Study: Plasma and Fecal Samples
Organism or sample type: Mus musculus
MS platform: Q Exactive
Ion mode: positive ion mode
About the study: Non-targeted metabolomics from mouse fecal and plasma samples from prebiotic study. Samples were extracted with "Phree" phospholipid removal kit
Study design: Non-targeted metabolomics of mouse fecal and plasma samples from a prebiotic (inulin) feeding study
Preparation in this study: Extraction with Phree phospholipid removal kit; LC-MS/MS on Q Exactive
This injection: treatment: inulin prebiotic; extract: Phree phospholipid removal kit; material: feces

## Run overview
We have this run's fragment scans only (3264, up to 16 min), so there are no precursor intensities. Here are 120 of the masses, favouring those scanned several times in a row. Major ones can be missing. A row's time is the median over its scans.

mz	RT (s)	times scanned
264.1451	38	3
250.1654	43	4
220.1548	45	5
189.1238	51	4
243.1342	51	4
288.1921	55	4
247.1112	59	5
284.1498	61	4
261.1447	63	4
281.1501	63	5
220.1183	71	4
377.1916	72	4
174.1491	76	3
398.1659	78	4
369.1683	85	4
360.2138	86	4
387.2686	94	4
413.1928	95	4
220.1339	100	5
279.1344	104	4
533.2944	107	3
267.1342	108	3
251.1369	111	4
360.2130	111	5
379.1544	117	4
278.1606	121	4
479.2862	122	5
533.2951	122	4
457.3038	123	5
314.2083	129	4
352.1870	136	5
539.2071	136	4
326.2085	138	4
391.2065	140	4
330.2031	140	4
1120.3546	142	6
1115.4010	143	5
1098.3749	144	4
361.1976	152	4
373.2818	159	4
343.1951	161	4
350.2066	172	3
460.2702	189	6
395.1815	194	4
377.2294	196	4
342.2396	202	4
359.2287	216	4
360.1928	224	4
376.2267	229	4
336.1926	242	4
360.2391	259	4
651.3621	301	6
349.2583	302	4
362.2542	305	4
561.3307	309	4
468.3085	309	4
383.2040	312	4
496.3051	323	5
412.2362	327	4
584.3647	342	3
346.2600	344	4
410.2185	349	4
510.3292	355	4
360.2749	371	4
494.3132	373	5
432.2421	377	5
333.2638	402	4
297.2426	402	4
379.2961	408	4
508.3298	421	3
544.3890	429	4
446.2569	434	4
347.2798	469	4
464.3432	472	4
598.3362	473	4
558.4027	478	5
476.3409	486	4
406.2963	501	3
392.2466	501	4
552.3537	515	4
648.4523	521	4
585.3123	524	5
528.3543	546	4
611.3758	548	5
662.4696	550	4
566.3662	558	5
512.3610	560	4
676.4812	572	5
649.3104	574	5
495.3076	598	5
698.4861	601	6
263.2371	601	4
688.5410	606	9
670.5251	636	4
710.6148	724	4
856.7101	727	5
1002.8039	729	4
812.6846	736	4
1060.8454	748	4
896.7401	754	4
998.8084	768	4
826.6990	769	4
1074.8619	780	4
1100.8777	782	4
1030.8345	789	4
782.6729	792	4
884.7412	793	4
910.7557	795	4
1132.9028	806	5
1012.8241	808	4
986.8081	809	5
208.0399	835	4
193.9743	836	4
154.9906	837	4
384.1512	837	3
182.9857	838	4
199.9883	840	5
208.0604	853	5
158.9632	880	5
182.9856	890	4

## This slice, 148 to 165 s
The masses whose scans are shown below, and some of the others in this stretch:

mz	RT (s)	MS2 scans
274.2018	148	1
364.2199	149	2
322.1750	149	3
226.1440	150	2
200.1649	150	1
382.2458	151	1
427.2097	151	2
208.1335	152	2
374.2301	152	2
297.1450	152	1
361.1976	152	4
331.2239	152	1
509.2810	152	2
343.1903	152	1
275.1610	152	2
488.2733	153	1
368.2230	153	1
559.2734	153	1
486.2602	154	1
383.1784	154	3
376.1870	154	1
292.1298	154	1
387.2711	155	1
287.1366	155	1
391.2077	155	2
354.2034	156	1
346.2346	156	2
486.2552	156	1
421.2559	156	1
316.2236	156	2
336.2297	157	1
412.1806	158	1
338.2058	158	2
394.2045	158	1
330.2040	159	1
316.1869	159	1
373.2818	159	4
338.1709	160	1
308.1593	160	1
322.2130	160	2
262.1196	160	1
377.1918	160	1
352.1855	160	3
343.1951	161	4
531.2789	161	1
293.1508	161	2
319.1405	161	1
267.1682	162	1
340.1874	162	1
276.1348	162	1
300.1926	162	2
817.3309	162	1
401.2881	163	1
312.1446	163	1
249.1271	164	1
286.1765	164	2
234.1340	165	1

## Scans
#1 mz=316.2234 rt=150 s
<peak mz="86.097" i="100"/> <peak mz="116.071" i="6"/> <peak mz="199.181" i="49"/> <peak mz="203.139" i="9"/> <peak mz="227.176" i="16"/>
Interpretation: Ion C15H30N3O4+, likely [M+H]+ of C15H29N3O4; structure open. Class: Polypeptides.
Chance of each structure for C15H29N3O4 [M+H]+:
- Ile-Ile-Ala, CCC(C)C(N)C(=O)NC(C(=O)NC(C)C(=O)O)C(C)CC, p=0.09
- Leu-Leu-Ala, CC(C)CC(N)C(=O)NC(CC(C)C)C(=O)NC(C)C(=O)O, p=0.06
- Ile-Leu-Ala, CCC(C)C(N)C(=O)NC(CC(C)C)C(=O)NC(C)C(=O)O, p=0.06
- Leu-Ile-Ala, CCC(C)C(NC(=O)C(N)CC(C)C)C(=O)NC(C)C(=O)O, p=0.05
- something else, p=0.74
Peak assignments:
- m/z 86.097 C5H12N+
- m/z 116.071 C5H10NO2+
- m/z 199.181 C11H23N2O+ loss of C4H7NO3
- m/z 203.139 C9H19N2O3+ loss of C6H11NO
- m/z 227.176 C12H23N2O2+ loss of C3H7NO2

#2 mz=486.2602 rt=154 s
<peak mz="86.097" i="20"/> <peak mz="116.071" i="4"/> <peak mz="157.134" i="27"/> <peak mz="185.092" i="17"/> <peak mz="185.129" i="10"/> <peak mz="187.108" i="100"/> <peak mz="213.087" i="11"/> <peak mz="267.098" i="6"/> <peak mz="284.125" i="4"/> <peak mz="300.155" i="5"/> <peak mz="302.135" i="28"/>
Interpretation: Ion formula probably C26H36N3O6+.
Peak assignments:
- m/z 86.097 C5H12N+
- m/z 116.071 C5H10NO2+
- m/z 157.134 C8H17N2O+
- m/z 185.092 C8H13N2O3+
- m/z 185.129 C9H17N2O2+
- m/z 187.108 C8H15N2O3+
- m/z 213.087 C9H13N2O4+
- m/z 267.098 C12H15N2O5+
- m/z 284.125 C12H18N3O5+
- m/z 300.155 C13H22N3O5+ loss of C13H14O
- m/z 302.135 C12H20N3O6+ loss of C14H16

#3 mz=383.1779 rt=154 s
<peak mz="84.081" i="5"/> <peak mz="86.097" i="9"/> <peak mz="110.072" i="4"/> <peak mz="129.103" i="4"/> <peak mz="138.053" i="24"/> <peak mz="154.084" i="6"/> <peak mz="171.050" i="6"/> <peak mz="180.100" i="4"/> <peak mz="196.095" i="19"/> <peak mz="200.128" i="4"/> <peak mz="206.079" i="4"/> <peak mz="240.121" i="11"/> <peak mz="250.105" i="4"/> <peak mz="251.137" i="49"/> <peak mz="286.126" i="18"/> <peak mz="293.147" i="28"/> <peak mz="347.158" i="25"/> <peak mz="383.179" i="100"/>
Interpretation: Ion C16H28N2NaO7+, likely [M+Na]+ of C16H28N2O7; structure open.
Peak assignments:
- m/z 84.081 C5H10N+
- m/z 86.097 C5H12N+
- m/z 129.103 C6H13N2O+
- m/z 138.053 C5H9NNaO2+
- m/z 154.084 C6H13NNaO2+
- m/z 171.050 C4H11O7+
- m/z 180.100 C8H15NNaO2+
- m/z 196.095 C8H15NNaO3+ loss of C8H13NO4
- m/z 200.128 C10H18NO3+ loss of C6H10NNaO4
- m/z 206.079 C9H13NNaO3+ loss of C7H15NO4
- m/z 240.121 C10H19NNaO4+ loss of C6H9NO3
- m/z 250.105 C11H17NNaO4+ loss of C5H11NO3
- m/z 251.137 C11H20N2NaO3+ loss of C5H8O4
- m/z 286.126 C11H21NNaO6+ loss of C5H7NO
- m/z 293.147 C13H22N2NaO4+ loss of C3H6O3
- m/z 383.179 precursor

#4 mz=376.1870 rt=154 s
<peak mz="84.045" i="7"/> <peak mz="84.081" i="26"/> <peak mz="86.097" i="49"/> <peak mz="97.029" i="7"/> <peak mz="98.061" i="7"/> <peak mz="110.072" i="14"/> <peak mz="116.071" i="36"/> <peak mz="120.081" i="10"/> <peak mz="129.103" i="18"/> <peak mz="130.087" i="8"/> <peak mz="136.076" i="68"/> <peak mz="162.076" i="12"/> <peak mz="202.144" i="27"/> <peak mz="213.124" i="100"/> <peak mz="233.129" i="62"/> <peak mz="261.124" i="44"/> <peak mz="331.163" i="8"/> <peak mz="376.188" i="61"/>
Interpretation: [M+H]+ of C19H25N3O5; a weak lead is Tyr-Pro-Pro, NC(Cc1ccc(O)cc1)C(=O)N1CCCC1C(=O)N1CCCC1C(=O)O or something close to it.
Peak assignments:
- m/z 84.045 C4H6NO+
- m/z 84.081 C5H10N+
- m/z 86.097 C5H12N+
- m/z 97.029 C5H5O2+
- m/z 98.061 C5H8NO+
- m/z 110.072 C5H8N3+
- m/z 116.071 C5H10NO2+
- m/z 120.081 C8H10N+
- m/z 129.103 C6H13N2O+
- m/z 130.087 C6H12NO2+
- m/z 136.076 C8H10NO+
- m/z 162.076 C6H12NO4+
- m/z 202.144 C10H20NO3+ loss of C9H6N2O2
- m/z 213.124 C10H17N2O3+ loss of C9H9NO2
- m/z 233.129 C13H17N2O2+ loss of C6H9NO3
- m/z 261.124 C14H17N2O3+ loss of C5H9NO2
- m/z 376.188 precursor

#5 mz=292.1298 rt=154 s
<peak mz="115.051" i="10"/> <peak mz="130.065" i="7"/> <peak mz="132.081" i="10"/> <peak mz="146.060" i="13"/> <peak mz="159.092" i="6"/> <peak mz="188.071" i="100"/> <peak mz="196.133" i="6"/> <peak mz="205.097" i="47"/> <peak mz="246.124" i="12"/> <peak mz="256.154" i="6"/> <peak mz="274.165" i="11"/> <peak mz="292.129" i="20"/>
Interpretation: Likely NC(CO)C(=O)NC(Cc1c[nH]c2ccccc12)C(=O)O or a close isomer (C14H17N3O4, [M+H]+). Class: Carboxylic acids and derivatives.
Peak assignments:
- m/z 115.051 C4H7N2O2+ loss of C10H11NO2
- m/z 130.065 C9H8N+ loss of C5H10N2O4
- m/z 132.081 C9H10N+ loss of C5H8N2O4
- m/z 146.060 C9H8NO+ loss of C5H10N2O3
- m/z 159.092 C10H11N2+ loss of C4H7NO4
- m/z 188.071 C11H10NO2+ loss of C3H8N2O2
- m/z 196.133 C11H18NO2+ loss of C3N2O2
- m/z 205.097 C11H13N2O2+ loss of C3H5NO2
- m/z 246.124 C13H16N3O2+ loss of CH2O2
- m/z 292.129 precursor

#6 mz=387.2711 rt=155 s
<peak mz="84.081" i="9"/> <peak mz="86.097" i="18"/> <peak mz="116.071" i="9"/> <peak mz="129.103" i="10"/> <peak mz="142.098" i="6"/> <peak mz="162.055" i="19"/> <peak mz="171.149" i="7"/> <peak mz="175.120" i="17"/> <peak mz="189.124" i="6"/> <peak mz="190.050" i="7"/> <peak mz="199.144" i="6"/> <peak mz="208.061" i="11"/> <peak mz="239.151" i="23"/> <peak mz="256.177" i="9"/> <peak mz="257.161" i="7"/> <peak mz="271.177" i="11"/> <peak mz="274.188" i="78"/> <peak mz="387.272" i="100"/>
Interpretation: Ion C17H35N6O4+, likely [M+H]+ of C17H34N6O4; structure open. Class: Polypeptides.
Chance of each structure for C17H34N6O4 [M+H]+:
- Val-Arg-Leu, CC(C)CC(NC(=O)C(CCCN=C(N)N)NC(=O)C(N)C(C)C)C(=O)O, p=0.07
- Val-Arg-Ile, CCC(C)C(NC(=O)C(CCCN=C(N)N)NC(=O)C(N)C(C)C)C(=O)O, p=0.06
- something else, p=0.87
Peak assignments:
- m/z 84.081 C5H10N+
- m/z 86.097 C5H12N+
- m/z 116.071 C5H10NO2+
- m/z 129.103 C6H13N2O+
- m/z 142.098 C6H12N3O+
- m/z 162.055 C9H8NO2+
- m/z 171.149 C9H19N2O+
- m/z 175.120 C6H15N4O2+
- m/z 189.124 C8H17N2O3+ loss of C9H18N4O
- m/z 190.050 C10H8NO3+
- m/z 199.144 C10H19N2O2+ loss of C7H16N4O2
- m/z 208.061 C10H10NO4+
- m/z 239.151 C11H19N4O2+ loss of C6H16N2O2
- m/z 256.177 C11H22N5O2+ loss of C6H13NO2
- m/z 257.161 C11H21N4O3+ loss of C6H14N2O
- m/z 271.177 C12H23N4O3+ loss of C5H12N2O
- m/z 274.188 C11H24N5O3+ loss of C6H11NO
- m/z 387.272 precursor

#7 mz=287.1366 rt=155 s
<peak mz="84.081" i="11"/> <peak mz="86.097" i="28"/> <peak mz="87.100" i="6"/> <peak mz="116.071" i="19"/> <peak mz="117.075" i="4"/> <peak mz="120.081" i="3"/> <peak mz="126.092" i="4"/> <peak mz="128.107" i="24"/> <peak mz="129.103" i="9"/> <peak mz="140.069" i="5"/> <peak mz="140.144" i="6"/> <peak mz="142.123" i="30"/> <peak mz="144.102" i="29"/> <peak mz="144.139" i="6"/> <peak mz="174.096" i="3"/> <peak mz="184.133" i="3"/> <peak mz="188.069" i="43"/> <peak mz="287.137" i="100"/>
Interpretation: Ion C14H20N2NaO3+, likely [M+Na]+ of C14H20N2O3; structure open. Class: Carboxylic acids and derivatives.
Peak assignments:
- m/z 84.081 C5H10N+
- m/z 86.097 C5H12N+
- m/z 116.071 C5H10NO2+ loss of C9H10NNaO
- m/z 120.081 C8H10N+ loss of C6H10NNaO3
- m/z 126.092 C7H12NO+ loss of C7H8NNaO2
- m/z 128.107 C7H14NO+ loss of C7H6NNaO2
- m/z 129.103 C6H13N2O+ loss of C8H7NaO2
- m/z 140.069 C5H11NNaO2+ loss of C9H9NO
- m/z 140.144 C9H18N+ loss of C5H2NNaO3
- m/z 142.123 C8H16NO+ loss of C6H4NNaO2
- m/z 144.102 C7H14NO2+ loss of C7H6NNaO
- m/z 144.139 C8H18NO+ loss of C6H2NNaO2
- m/z 184.133 C10H18NO2+ loss of C4H2NNaO
- m/z 188.069 C9H11NNaO2+ loss of C5H9NO
- m/z 287.137 precursor

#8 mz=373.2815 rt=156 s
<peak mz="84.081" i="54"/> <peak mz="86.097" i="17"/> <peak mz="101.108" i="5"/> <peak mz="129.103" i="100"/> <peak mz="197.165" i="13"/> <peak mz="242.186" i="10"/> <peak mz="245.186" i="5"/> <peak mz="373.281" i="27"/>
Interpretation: [M+H]+ of C18H36N4O4; a weak lead is Leu-Lys-Leu, CC(C)CC(N)C(=O)NC(CCCCN)C(=O)NC(CC(C)C)C(=O)O or something close to it. Class: Polypeptides.
Peak assignments:
- m/z 84.081 C5H10N+
- m/z 86.097 C5H12N+
- m/z 101.108 C5H13N2+
- m/z 129.103 C6H13N2O+
- m/z 197.165 C11H21N2O+ loss of C7H16N2O3
- m/z 242.186 C12H24N3O2+ loss of C6H13NO2
- m/z 245.186 C12H25N2O3+ loss of C6H12N2O
- m/z 373.281 precursor

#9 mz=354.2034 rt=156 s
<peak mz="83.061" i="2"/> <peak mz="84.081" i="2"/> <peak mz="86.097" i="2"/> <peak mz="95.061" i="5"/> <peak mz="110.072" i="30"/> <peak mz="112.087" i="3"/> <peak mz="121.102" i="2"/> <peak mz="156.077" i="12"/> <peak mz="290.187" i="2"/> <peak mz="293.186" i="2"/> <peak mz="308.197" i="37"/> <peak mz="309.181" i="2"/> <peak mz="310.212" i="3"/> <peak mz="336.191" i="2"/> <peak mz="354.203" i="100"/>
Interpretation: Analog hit: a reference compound | CCCCCCCCC(=O)NC(Cc1c[nH]cn1)C(=O)O | [M+H]+ | delta +58.0055 | +C2H2O2. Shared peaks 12, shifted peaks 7. That gives C17H27N3O5 ([M+H]+). The formula is firmer than the structure.
Peak assignments:
- m/z 83.061 C4H7N2+
- m/z 84.081 C5H10N+
- m/z 86.097 C5H12N+
- m/z 95.061 C5H7N2+
- m/z 110.072 C5H8N3+
- m/z 112.087 C5H10N3+
- m/z 156.077 C6H10N3O2+ loss of C11H18O3
- m/z 290.187 C16H24N3O2+ loss of CH2O2 + H2O
- m/z 293.186 C16H25N2O3+ loss of CH3NO2
- m/z 308.197 C16H26N3O3+ loss of CH2O2
- m/z 309.181 C16H25N2O4+ loss of CH3NO
- m/z 310.212 C16H28N3O3+ loss of CO2
- m/z 354.203 precursor

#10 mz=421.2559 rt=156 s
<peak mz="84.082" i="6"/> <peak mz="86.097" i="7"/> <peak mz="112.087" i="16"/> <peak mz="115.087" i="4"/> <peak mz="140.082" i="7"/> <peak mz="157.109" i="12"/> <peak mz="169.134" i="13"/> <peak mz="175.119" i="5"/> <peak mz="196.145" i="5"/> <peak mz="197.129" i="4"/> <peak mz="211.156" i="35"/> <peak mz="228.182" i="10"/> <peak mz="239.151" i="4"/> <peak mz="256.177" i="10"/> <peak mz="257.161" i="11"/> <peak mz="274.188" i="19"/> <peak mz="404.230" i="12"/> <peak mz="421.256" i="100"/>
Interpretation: [M+H]+ of C20H32N6O4; a weak lead is Arg-Val-Phe, CC(C)C(NC(=O)C(N)CCCN=C(N)N)C(=O)NC(Cc1ccccc1)C(=O)O or something close to it.
Peak assignments:
- m/z 84.082 C5H10N+
- m/z 86.097 C5H12N+
- m/z 112.087 C5H10N3+
- m/z 115.087 C5H11N2O+
- m/z 140.082 C6H10N3O+
- m/z 157.109 C6H13N4O+
- m/z 169.134 C9H17N2O+
- m/z 175.119 C6H15N4O2+
- m/z 196.145 C10H18N3O+
- m/z 197.129 C10H17N2O2+
- m/z 211.156 C10H19N4O+
- m/z 228.182 C10H22N5O+ loss of C10H11NO3
- m/z 239.151 C11H19N4O2+ loss of C9H14N2O2
- m/z 256.177 C11H22N5O2+ loss of C9H11NO2
- m/z 257.161 C11H21N4O3+ loss of C9H12N2O
- m/z 274.188 C11H24N5O3+ loss of C9H9NO
- m/z 404.230 C20H30N5O4+ loss of NH3
- m/z 421.256 precursor

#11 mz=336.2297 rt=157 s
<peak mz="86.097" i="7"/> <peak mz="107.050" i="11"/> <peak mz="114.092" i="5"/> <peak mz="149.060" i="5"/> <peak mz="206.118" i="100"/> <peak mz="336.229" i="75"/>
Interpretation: Ion C18H30N3O3+, likely [M+H]+ of C18H29N3O3; structure open. Class: Phenols.
Chance of each structure for C18H29N3O3 [M+H]+:
- CC(=O)NCCCCNCCCNC(=O)CCc1ccc(O)cc1 (in silico), p=0.22
- something else, p=0.78
Peak assignments:
- m/z 86.097 C5H12N+
- m/z 107.050 C7H7O+
- m/z 114.092 C6H12NO+
- m/z 149.060 C9H9O2+ loss of C9H21N3O
- m/z 206.118 C12H16NO2+ loss of C6H14N2O
- m/z 336.229 precursor

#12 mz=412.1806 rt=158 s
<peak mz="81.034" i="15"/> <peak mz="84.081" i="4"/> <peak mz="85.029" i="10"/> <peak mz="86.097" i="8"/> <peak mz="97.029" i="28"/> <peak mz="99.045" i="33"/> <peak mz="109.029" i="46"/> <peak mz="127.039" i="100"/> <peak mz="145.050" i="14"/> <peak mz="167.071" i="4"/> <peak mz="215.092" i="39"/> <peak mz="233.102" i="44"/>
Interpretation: Ion C16H30NO11+, likely [M+NH4]+ of C16H26O11; structure open.
Peak assignments:
- m/z 81.034 C5H5O+
- m/z 85.029 C4H5O2+
- m/z 97.029 C5H5O2+
- m/z 99.045 C5H7O2+
- m/z 109.029 C6H5O2+
- m/z 127.039 C6H7O3+
- m/z 145.050 C6H9O4+
- m/z 167.071 C9H11O3+
- m/z 215.092 C10H15O5+ loss of C6H15NO6
- m/z 233.102 C10H17O6+ loss of C6H13NO5

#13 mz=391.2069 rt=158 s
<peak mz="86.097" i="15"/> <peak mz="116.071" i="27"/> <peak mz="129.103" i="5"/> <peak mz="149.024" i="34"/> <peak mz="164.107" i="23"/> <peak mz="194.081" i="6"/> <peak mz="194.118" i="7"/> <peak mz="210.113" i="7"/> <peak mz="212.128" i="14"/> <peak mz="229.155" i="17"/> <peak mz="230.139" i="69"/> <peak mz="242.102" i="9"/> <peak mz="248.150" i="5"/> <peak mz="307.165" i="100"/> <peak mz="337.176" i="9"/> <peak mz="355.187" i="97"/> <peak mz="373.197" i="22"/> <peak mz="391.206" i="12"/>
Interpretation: Ion C17H31N2O8+, likely [M+H]+ of C17H30N2O8; structure open. Class: Carboxylic acids and derivatives.
Chance of each structure for C17H30N2O8 [M+H]+:
- CC(C)CC(NCC(=O)C(O)C(O)C(O)CO)C(=O)N1CCCC1C(=O)O (in silico), p=0.15
- something else, p=0.85
Peak assignments:
- m/z 86.097 C5H12N+
- m/z 116.071 C5H10NO2+
- m/z 129.103 C6H13N2O+
- m/z 149.024 C8H5O3+
- m/z 164.107 C10H14NO+
- m/z 194.081 C10H12NO3+
- m/z 194.118 C11H16NO2+ loss of C6H15NO6
- m/z 210.113 C11H16NO3+ loss of C6H15NO5
- m/z 212.128 C11H18NO3+ loss of C6H13NO5
- m/z 229.155 C11H21N2O3+ loss of C6H10O5
- m/z 230.139 C11H20NO4+ loss of C6H11NO4
- m/z 242.102 C11H16NO5+ loss of C6H15NO3
- m/z 248.150 C11H22NO5+ loss of C6H9NO3
- m/z 307.165 C16H23N2O4+
- m/z 337.176 C17H25N2O5+ loss of 3 H2O
- m/z 355.187 C17H27N2O6+ loss of 2 H2O
- m/z 373.197 C17H29N2O7+ loss of H2O
- m/z 391.206 precursor

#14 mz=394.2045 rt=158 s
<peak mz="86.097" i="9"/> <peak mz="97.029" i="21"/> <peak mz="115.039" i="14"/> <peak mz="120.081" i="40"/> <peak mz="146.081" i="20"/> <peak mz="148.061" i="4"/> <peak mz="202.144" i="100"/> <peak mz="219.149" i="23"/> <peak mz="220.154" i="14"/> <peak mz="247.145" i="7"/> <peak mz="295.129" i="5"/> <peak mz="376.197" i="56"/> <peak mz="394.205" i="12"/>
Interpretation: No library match. Formula: undetermined. Low-mass fragments fit 146.081 C6H12NO3+, 120.081 C8H10N+, 115.039 C5H7O3+, 97.029 C5H5O2+, 86.097 C5H12N+. Often a marker: 120.081 (phenylalanine immonium); isomers are possible.

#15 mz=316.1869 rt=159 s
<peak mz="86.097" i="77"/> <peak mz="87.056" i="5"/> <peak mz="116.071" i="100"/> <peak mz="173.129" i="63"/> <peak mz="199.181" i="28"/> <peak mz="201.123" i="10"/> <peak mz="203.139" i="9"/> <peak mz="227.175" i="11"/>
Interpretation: Ion C14H26N3O5+, likely [M+H]+ of C14H25N3O5; structure open. Class: Carboxylic acids and derivatives.
Chance of each structure for C14H25N3O5 [M+H]+:
- Ser-Ile-Pro, CCC(C)C(NC(=O)C(N)CO)C(=O)N1CCCC1C(=O)O, p=0.17
- Ser-Leu-Pro, CC(C)CC(NC(=O)C(N)CO)C(=O)N1CCCC1C(=O)O, p=0.05
- Ile-Ser-Pro, CCC(C)C(N)C(=O)NC(CO)C(=O)N1CCCC1C(=O)O, p=0.05
- something else, p=0.73
Peak assignments:
- m/z 86.097 C5H12N+
- m/z 87.056 C3H7N2O+
- m/z 116.071 C5H10NO2+
- m/z 173.129 C8H17N2O2+ loss of C6H9NO3
- m/z 199.181 C11H23N2O+ loss of C3H3NO4
- m/z 201.123 C9H17N2O3+ loss of C5H9NO2
- m/z 203.139 C9H19N2O3+ loss of C5H7NO2
- m/z 227.175 C12H23N2O2+ loss of C2H3NO3

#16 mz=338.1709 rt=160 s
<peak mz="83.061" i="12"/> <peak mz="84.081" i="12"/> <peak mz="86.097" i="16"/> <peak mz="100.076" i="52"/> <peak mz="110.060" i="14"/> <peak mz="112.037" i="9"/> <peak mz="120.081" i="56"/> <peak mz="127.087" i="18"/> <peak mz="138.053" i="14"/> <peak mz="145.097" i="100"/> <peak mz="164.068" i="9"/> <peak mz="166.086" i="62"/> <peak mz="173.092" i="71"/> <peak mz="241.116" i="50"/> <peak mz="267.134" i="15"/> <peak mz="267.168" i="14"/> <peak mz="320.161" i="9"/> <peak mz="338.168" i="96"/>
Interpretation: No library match. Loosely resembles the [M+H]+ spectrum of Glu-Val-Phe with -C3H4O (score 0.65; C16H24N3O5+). Ranked ion formulas (unconfirmed): C16H24N3O5+, score 0.81. If right, neutral C16H23N3O5, [M+H]+. If C16H24N3O5+: assigned product ions: 320.161 C16H22N3O4+, 267.134 C13H19N2O4+, 173.092 C7H13N2O3+, 166.086 C9H12NO2+, 145.097 C6H13N2O2+, 127.087 C6H11N2O+, 120.081 C8H10N+, 110.060 C6H8NO+, 100.076 C5H10NO+, 86.097 C5H12N+, 84.081 C5H10N+, 83.061 C4H7N2+.

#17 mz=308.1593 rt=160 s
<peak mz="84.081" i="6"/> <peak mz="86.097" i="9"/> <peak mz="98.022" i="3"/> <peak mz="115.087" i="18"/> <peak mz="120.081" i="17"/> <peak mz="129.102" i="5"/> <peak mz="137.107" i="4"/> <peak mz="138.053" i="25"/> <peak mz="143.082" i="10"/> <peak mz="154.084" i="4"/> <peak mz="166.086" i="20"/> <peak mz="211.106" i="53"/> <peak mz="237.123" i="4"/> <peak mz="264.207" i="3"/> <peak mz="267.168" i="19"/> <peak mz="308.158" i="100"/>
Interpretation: Ion C13H23N3NaO4+, likely [M+Na]+ of C13H23N3O4; structure open.
Peak assignments:
- m/z 84.081 C5H10N+
- m/z 86.097 C5H12N+
- m/z 98.022 C2H5NNaO2+
- m/z 115.087 C5H11N2O+ loss of C8H12NNaO3
- m/z 120.081 C8H10N+ loss of C5H13N2NaO4
- m/z 129.102 C6H13N2O+ loss of C7H10NNaO3
- m/z 137.107 C8H13N2+ loss of C5H10NNaO4
- m/z 138.053 C5H9NNaO2+ loss of C8H14N2O2
- m/z 143.082 C6H11N2O2+ loss of C7H12NNaO2
- m/z 154.084 C6H13NNaO2+ loss of C7H10N2O2
- m/z 166.086 C9H12NO2+ loss of C4H11N2NaO2
- m/z 211.106 C8H16N2NaO3+ loss of C5H7NO
- m/z 237.123 C12H17N2O3+
- m/z 308.158 precursor

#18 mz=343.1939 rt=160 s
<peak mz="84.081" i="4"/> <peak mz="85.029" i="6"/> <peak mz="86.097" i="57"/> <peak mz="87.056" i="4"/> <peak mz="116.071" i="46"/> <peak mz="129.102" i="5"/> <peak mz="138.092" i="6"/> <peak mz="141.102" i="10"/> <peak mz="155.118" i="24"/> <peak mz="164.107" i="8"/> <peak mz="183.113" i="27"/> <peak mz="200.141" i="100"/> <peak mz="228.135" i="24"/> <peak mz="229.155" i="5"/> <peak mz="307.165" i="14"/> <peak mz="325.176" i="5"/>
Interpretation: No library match. Formula: undetermined. Low-mass fragments fit 116.071 C5H10NO2+, 86.097 C5H12N+, 85.029 C4H5O2+. Often a marker: 86.097 (leucine or isoleucine immonium); isomers are possible.

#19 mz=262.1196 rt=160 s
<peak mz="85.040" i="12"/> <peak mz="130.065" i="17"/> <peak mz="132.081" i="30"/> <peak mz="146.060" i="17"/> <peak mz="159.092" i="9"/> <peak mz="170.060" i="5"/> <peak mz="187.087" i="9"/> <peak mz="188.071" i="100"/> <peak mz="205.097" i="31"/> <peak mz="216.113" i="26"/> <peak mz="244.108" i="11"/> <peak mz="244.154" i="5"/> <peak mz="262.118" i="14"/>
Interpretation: [M+H]+ of C13H15N3O3; a weak lead is Glycyl-tryptophan, NCC(=O)NC(Cc1c[nH]c2ccccc12)C(=O)O or something close to it. Class: Carboxylic acids and derivatives.
Peak assignments:
- m/z 85.040 C3H5N2O+ loss of C10H11NO2
- m/z 130.065 C9H8N+ loss of C4H8N2O3
- m/z 132.081 C9H10N+ loss of C4H6N2O3
- m/z 146.060 C9H8NO+ loss of C4H8N2O2
- m/z 159.092 C10H11N2+ loss of C3H5NO3
- m/z 170.060 C11H8NO+ loss of C2H8N2O2
- m/z 187.087 C11H11N2O+ loss of C2H5NO2
- m/z 188.071 C11H10NO2+ loss of C2H6N2O
- m/z 205.097 C11H13N2O2+ loss of C2H3NO
- m/z 216.113 C12H14N3O+ loss of CH2O2
- m/z 244.108 C13H14N3O2+ loss of H2O
- m/z 262.118 precursor

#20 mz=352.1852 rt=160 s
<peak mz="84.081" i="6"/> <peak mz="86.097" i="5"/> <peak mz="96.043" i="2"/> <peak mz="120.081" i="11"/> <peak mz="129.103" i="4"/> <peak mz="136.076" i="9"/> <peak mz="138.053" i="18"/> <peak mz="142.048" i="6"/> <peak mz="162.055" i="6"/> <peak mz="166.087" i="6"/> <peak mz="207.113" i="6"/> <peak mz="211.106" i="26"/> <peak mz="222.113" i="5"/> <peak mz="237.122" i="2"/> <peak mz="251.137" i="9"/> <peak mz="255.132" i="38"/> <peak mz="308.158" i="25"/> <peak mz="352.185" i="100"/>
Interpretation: Ion C15H27N3NaO5+, likely [M+Na]+ of C15H27N3O5; structure open. Class: Carboxylic acids and derivatives.
Peak assignments:
- m/z 84.081 C5H10N+
- m/z 86.097 C5H12N+
- m/z 96.043 C3H7NNaO+
- m/z 120.081 C8H10N+
- m/z 129.103 C6H13N2O+
- m/z 136.076 C8H10NO+
- m/z 138.053 C5H9NNaO2+
- m/z 142.048 C4H9NNaO3+
- m/z 162.055 C9H8NO2+
- m/z 166.087 C9H12NO2+ loss of C6H15N2NaO3
- m/z 207.113 C11H15N2O2+
- m/z 211.106 C8H16N2NaO3+ loss of C7H11NO2
- m/z 222.113 C12H16NO3+
- m/z 237.122 C10H18N2NaO3+ loss of C5H9NO2
- m/z 251.137 C11H20N2NaO3+ loss of C4H7NO2
- m/z 255.132 C10H20N2NaO4+ loss of C5H7NO
- m/z 308.158 C13H23N3NaO4+ loss of C2H4O
- m/z 352.185 precursor

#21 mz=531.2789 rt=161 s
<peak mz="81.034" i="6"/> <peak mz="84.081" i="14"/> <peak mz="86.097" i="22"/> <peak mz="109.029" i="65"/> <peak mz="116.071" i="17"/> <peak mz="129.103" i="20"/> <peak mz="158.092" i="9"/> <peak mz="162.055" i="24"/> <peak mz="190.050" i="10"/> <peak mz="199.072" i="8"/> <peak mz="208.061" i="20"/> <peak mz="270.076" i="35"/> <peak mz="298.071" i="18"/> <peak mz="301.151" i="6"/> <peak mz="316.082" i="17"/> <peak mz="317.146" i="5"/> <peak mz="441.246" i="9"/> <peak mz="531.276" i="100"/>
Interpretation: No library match. Formula: undetermined. Low-mass fragments fit 158.092 C6H12N3O2+, 116.071 C5H10NO2+, 109.029 C6H5O2+, 86.097 C5H12N+, 84.081 C5H10N+, 81.034 C5H5O+. Often a marker: 86.097 (leucine or isoleucine immonium), 84.081 (lysine or pipecolate immonium); isomers are possible.

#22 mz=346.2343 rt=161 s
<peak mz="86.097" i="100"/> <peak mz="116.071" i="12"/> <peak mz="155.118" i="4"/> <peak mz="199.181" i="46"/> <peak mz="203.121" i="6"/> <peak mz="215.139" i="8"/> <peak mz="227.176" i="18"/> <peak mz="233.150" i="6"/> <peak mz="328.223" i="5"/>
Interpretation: Ion C16H32N3O5+, likely [M+H]+ of C16H31N3O5; structure open.
Peak assignments:
- m/z 86.097 C5H12N+
- m/z 116.071 C5H10NO2+
- m/z 155.118 C8H15N2O+ loss of C8H17NO4
- m/z 199.181 C11H23N2O+ loss of C5H9NO4
- m/z 215.139 C10H19N2O3+ loss of C6H13NO2
- m/z 227.176 C12H23N2O2+ loss of C4H9NO3
- m/z 233.150 C10H21N2O4+ loss of C6H11NO
- m/z 328.223 C16H30N3O4+ loss of H2O

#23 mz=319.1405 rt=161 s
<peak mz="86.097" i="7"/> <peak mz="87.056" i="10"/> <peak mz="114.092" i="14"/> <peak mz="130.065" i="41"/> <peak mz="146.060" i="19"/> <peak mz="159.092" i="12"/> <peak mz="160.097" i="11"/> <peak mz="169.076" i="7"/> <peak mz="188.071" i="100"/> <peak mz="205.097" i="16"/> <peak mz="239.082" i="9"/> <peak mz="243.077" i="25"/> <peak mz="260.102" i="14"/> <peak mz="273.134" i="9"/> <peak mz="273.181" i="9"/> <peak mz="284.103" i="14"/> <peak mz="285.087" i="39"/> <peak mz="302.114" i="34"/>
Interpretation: Likely Asn-Trp, NC(=O)CC(N)C(=O)NC(Cc1c[nH]c2ccccc12)C(=O)O or a close isomer (C15H18N4O4, [M+H]+).
Peak assignments:
- m/z 86.097 C5H12N+
- m/z 87.056 C3H7N2O+
- m/z 114.092 C6H12NO+
- m/z 130.065 C9H8N+ loss of C6H11N3O4
- m/z 146.060 C9H8NO+ loss of C6H11N3O3
- m/z 159.092 C10H11N2+ loss of C5H8N2O4
- m/z 160.097 C7H14NO3+ loss of C8H5N3O
- m/z 169.076 C11H9N2+ loss of C4H10N2O4
- m/z 188.071 C11H10NO2+ loss of C4H9N3O2
- m/z 205.097 C11H13N2O2+ loss of C4H6N2O2
- m/z 239.082 C14H11N2O2+
- m/z 243.077 C13H11N2O3+ loss of C2H8N2O
- m/z 273.134 C14H17N4O2+ loss of CH2O2
- m/z 284.103 C15H14N3O3+ loss of H2O + NH3
- m/z 302.114 C15H16N3O4+ loss of NH3

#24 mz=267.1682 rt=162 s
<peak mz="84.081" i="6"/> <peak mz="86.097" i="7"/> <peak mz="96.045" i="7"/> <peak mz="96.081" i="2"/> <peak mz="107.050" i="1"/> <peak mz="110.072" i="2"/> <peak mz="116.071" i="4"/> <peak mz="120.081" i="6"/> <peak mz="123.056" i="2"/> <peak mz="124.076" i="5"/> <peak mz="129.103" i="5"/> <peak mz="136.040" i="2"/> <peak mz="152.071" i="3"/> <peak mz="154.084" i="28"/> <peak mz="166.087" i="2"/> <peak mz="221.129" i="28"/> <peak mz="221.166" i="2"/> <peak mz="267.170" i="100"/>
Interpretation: Ion formula probably C12H24N2NaO3+. Another ion of the same compound would help confirm this.
Peak assignments:
- m/z 84.081 C5H10N+ loss of C7H14NNaO3
- m/z 86.097 C5H12N+ loss of C7H12NNaO3
- m/z 96.045 C5H6NO+
- m/z 96.081 C6H10N+ loss of C6H14NNaO3
- m/z 107.050 C7H7O+
- m/z 116.071 C5H10NO2+ loss of C7H14NNaO
- m/z 120.081 C8H10N+
- m/z 123.056 C6H7N2O+
- m/z 124.076 C7H10NO+
- m/z 129.103 C6H13N2O+ loss of C6H11NaO2
- m/z 154.084 C6H13NNaO2+ loss of C6H11NO
- m/z 166.087 C9H12NO2+
- m/z 267.170 precursor

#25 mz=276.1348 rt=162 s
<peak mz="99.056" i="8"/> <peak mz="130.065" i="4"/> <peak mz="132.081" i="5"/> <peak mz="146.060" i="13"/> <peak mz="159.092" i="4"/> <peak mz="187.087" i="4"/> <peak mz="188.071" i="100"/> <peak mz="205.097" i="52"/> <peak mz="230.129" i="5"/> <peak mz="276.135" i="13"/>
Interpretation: Likely Alanyl-tryptophan, CC(N)C(=O)NC(Cc1c[nH]c2ccccc12)C(=O)O or a close isomer (C14H17N3O3, [M+H]+). Class: Carboxylic acids and derivatives.
Peak assignments:
- m/z 99.056 C4H7N2O+ loss of C10H11NO2
- m/z 130.065 C9H8N+ loss of C5H10N2O3
- m/z 132.081 C9H10N+ loss of C5H8N2O3
- m/z 146.060 C9H8NO+ loss of C5H10N2O2
- m/z 159.092 C10H11N2+ loss of C4H7NO3
- m/z 187.087 C11H11N2O+ loss of C3H7NO2
- m/z 188.071 C11H10NO2+ loss of C3H8N2O
- m/z 205.097 C11H13N2O2+ loss of C3H5NO
- m/z 230.129 C13H16N3O+ loss of CH2O2
- m/z 276.135 precursor

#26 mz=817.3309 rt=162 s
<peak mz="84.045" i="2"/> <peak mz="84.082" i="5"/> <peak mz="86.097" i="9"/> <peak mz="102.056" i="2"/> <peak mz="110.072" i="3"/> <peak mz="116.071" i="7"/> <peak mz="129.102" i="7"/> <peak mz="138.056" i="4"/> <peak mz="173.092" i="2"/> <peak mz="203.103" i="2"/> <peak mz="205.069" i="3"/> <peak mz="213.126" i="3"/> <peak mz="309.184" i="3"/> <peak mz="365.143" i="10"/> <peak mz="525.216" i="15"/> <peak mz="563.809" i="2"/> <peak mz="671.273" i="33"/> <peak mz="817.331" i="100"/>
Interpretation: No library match. Formula: undetermined. Losses from the precursor: C6H10O4 to 671.273. Low-mass fragments fit 173.092 C7H13N2O3+, 138.056 C7H8NO2+, 116.071 C5H10NO2+, 102.056 C4H8NO2+, 86.097 C5H12N+, 84.082 C5H10N+, 84.045 C4H6NO+. Often a marker: 86.097 (leucine or isoleucine immonium), 84.082 (lysine or pipecolate immonium); isomers are possible.

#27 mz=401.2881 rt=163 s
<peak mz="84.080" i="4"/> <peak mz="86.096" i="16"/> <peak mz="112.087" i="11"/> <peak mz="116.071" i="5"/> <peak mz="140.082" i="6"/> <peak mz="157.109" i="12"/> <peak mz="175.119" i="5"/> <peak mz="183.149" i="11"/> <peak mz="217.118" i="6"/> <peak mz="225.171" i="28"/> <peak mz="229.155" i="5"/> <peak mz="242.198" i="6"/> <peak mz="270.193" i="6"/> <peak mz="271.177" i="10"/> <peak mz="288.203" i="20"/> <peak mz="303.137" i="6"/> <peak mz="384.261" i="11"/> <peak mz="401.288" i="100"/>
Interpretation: Likely isoleucylleucylarginine, CCC(C)C(N)C(=O)NC(CC(C)C)C(=O)NC(CCCN=C(N)N)C(=O)O or a close isomer (C18H36N6O4, [M+H]+). Class: Polypeptides.
Peak assignments:
- m/z 84.080 C5H10N+
- m/z 86.096 C5H12N+
- m/z 112.087 C5H10N3+
- m/z 116.071 C5H10NO2+
- m/z 140.082 C6H10N3O+
- m/z 157.109 C6H13N4O+
- m/z 175.119 C6H15N4O2+
- m/z 183.149 C10H19N2O+
- m/z 217.118 C9H17N2O4+ loss of C9H20N4
- m/z 225.171 C11H21N4O+ loss of C7H16N2O3
- m/z 229.155 C11H21N2O3+ loss of C7H16N4O
- m/z 242.198 C11H24N5O+ loss of C7H13NO3
- m/z 270.193 C12H24N5O2+ loss of C6H13NO2
- m/z 271.177 C12H23N4O3+ loss of C6H14N2O
- m/z 288.203 C12H26N5O3+ loss of C6H11NO
- m/z 384.261 C18H34N5O4+ loss of NH3
- m/z 401.288 precursor

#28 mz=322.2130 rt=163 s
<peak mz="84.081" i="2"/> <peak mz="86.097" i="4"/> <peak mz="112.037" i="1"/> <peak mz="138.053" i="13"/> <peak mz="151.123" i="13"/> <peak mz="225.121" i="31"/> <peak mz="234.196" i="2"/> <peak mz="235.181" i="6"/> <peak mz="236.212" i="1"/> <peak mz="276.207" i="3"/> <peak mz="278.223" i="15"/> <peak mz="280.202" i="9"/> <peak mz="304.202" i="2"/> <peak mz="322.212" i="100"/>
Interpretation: Ion formula probably C17H28N3O3+. This scan alone may not settle the call.
Chance of each structure for C17H27N3O3 [M+H]+:
- CC(=O)NC(CCCCNCCCCc1cccnc1)C(=O)O (in silico), p=0.12
- something else, p=0.88
Peak assignments:
- m/z 84.081 C5H10N+
- m/z 86.097 C5H12N+
- m/z 151.123 C9H15N2+ loss of C8H13NO3
- m/z 234.196 C14H24N3+ loss of C3H4O3
- m/z 235.181 C14H23N2O+ loss of C3H5NO2
- m/z 236.212 C14H26N3+ loss of C3H2O3
- m/z 276.207 C16H26N3O+ loss of CH2O2
- m/z 278.223 C16H28N3O+ loss of CO2
- m/z 280.202 C15H26N3O2+ loss of C2H2O
- m/z 304.202 C17H26N3O2+ loss of H2O
- m/z 322.212 precursor

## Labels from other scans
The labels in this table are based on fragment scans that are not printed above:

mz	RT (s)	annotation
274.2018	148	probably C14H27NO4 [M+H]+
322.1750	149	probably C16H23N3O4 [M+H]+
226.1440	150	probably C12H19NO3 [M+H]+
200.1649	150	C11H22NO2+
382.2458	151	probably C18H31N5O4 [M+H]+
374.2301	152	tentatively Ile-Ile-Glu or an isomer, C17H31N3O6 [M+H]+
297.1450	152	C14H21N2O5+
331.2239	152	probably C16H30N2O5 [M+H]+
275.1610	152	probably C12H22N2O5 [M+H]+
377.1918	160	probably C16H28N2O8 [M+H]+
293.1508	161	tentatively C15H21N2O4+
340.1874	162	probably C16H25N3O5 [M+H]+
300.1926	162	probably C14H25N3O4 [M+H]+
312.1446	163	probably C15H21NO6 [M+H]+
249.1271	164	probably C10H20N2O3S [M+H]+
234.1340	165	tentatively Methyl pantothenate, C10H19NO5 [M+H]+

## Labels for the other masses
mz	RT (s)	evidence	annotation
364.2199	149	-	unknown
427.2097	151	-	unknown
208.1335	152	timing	probably [M+H-H2O]+ of the molecule that gives 226.1440 (C12H19NO3)
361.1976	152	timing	probably [M+H]+ of the molecule that gives 383.1784 (C16H28N2O7)
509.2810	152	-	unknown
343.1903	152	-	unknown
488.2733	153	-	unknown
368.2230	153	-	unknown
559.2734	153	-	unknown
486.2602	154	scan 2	tentatively C26H36N3O6+
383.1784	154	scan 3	probably C16H28N2O7 [M+Na]+
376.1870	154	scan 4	tentatively Tyr-Pro-Pro or an isomer, C19H25N3O5 [M+H]+
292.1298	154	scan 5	likely NC(CO)C(=O)NC(Cc1c[nH]c2ccccc12)C(=O)O or an isomer, C14H17N3O4 [M+H]+
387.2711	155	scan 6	probably C17H34N6O4 [M+H]+
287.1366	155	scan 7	probably C14H20N2O3 [M+Na]+
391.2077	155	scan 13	probably C17H30N2O8 [M+H]+
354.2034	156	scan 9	probably C17H27N3O5 [M+H]+
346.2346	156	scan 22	probably C16H31N3O5 [M+H]+
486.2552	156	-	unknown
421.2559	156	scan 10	tentatively Arg-Val-Phe or an isomer, C20H32N6O4 [M+H]+
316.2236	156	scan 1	probably C15H29N3O4 [M+H]+
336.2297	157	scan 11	probably C18H29N3O3 [M+H]+
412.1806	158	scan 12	probably C16H26O11 [M+NH4]+
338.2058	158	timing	probably [M+Na]+ of the molecule that gives 316.2236 (C15H29N3O4)
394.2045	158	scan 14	unknown
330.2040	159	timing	probably [M+H]+ of the molecule that gives 352.1855 (C15H27N3O5)
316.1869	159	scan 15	probably C14H25N3O5 [M+H]+
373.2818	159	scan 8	tentatively Leu-Lys-Leu or an isomer, C18H36N4O4 [M+H]+
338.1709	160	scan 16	unknown
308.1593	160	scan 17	probably C13H23N3O4 [M+Na]+
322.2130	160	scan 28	tentatively C17H28N3O3+
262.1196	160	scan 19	tentatively Glycyl-tryptophan or an isomer, C13H15N3O3 [M+H]+
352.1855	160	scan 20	probably C15H27N3O5 [M+Na]+
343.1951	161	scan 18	unknown
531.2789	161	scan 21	unknown
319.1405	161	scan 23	likely Asn-Trp or an isomer, C15H18N4O4 [M+H]+
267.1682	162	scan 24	tentatively C12H24N2NaO3+
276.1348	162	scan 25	likely Alanyl-tryptophan or an isomer, C14H17N3O3 [M+H]+
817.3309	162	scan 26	unknown
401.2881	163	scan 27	likely isoleucylleucylarginine or an isomer, C18H36N6O4 [M+H]+
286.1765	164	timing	probably [M+H]+ of the molecule that gives 308.1593 (C13H23N3O4)

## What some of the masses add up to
- At 150 s, 2 masses probably come from one molecule, C12H19NO3: 226.1440 [M+H]+ and 208.1335 [M+H-H2O]+.
- At 154 s, 2 masses probably come from one molecule, C16H28N2O7: 383.1784 [M+Na]+ and 361.1976 [M+H]+.
- At 156 s, 2 masses probably come from one molecule, C15H29N3O4: 316.2236 [M+H]+ and 338.2058 [M+Na]+.
- At 160 s, 2 masses probably come from one molecule, C13H23N3O4: 308.1593 [M+Na]+ and 286.1765 [M+H]+.
- At 160 s, 2 masses probably come from one molecule, C15H27N3O5: 352.1855 [M+Na]+ and 330.2040 [M+H]+.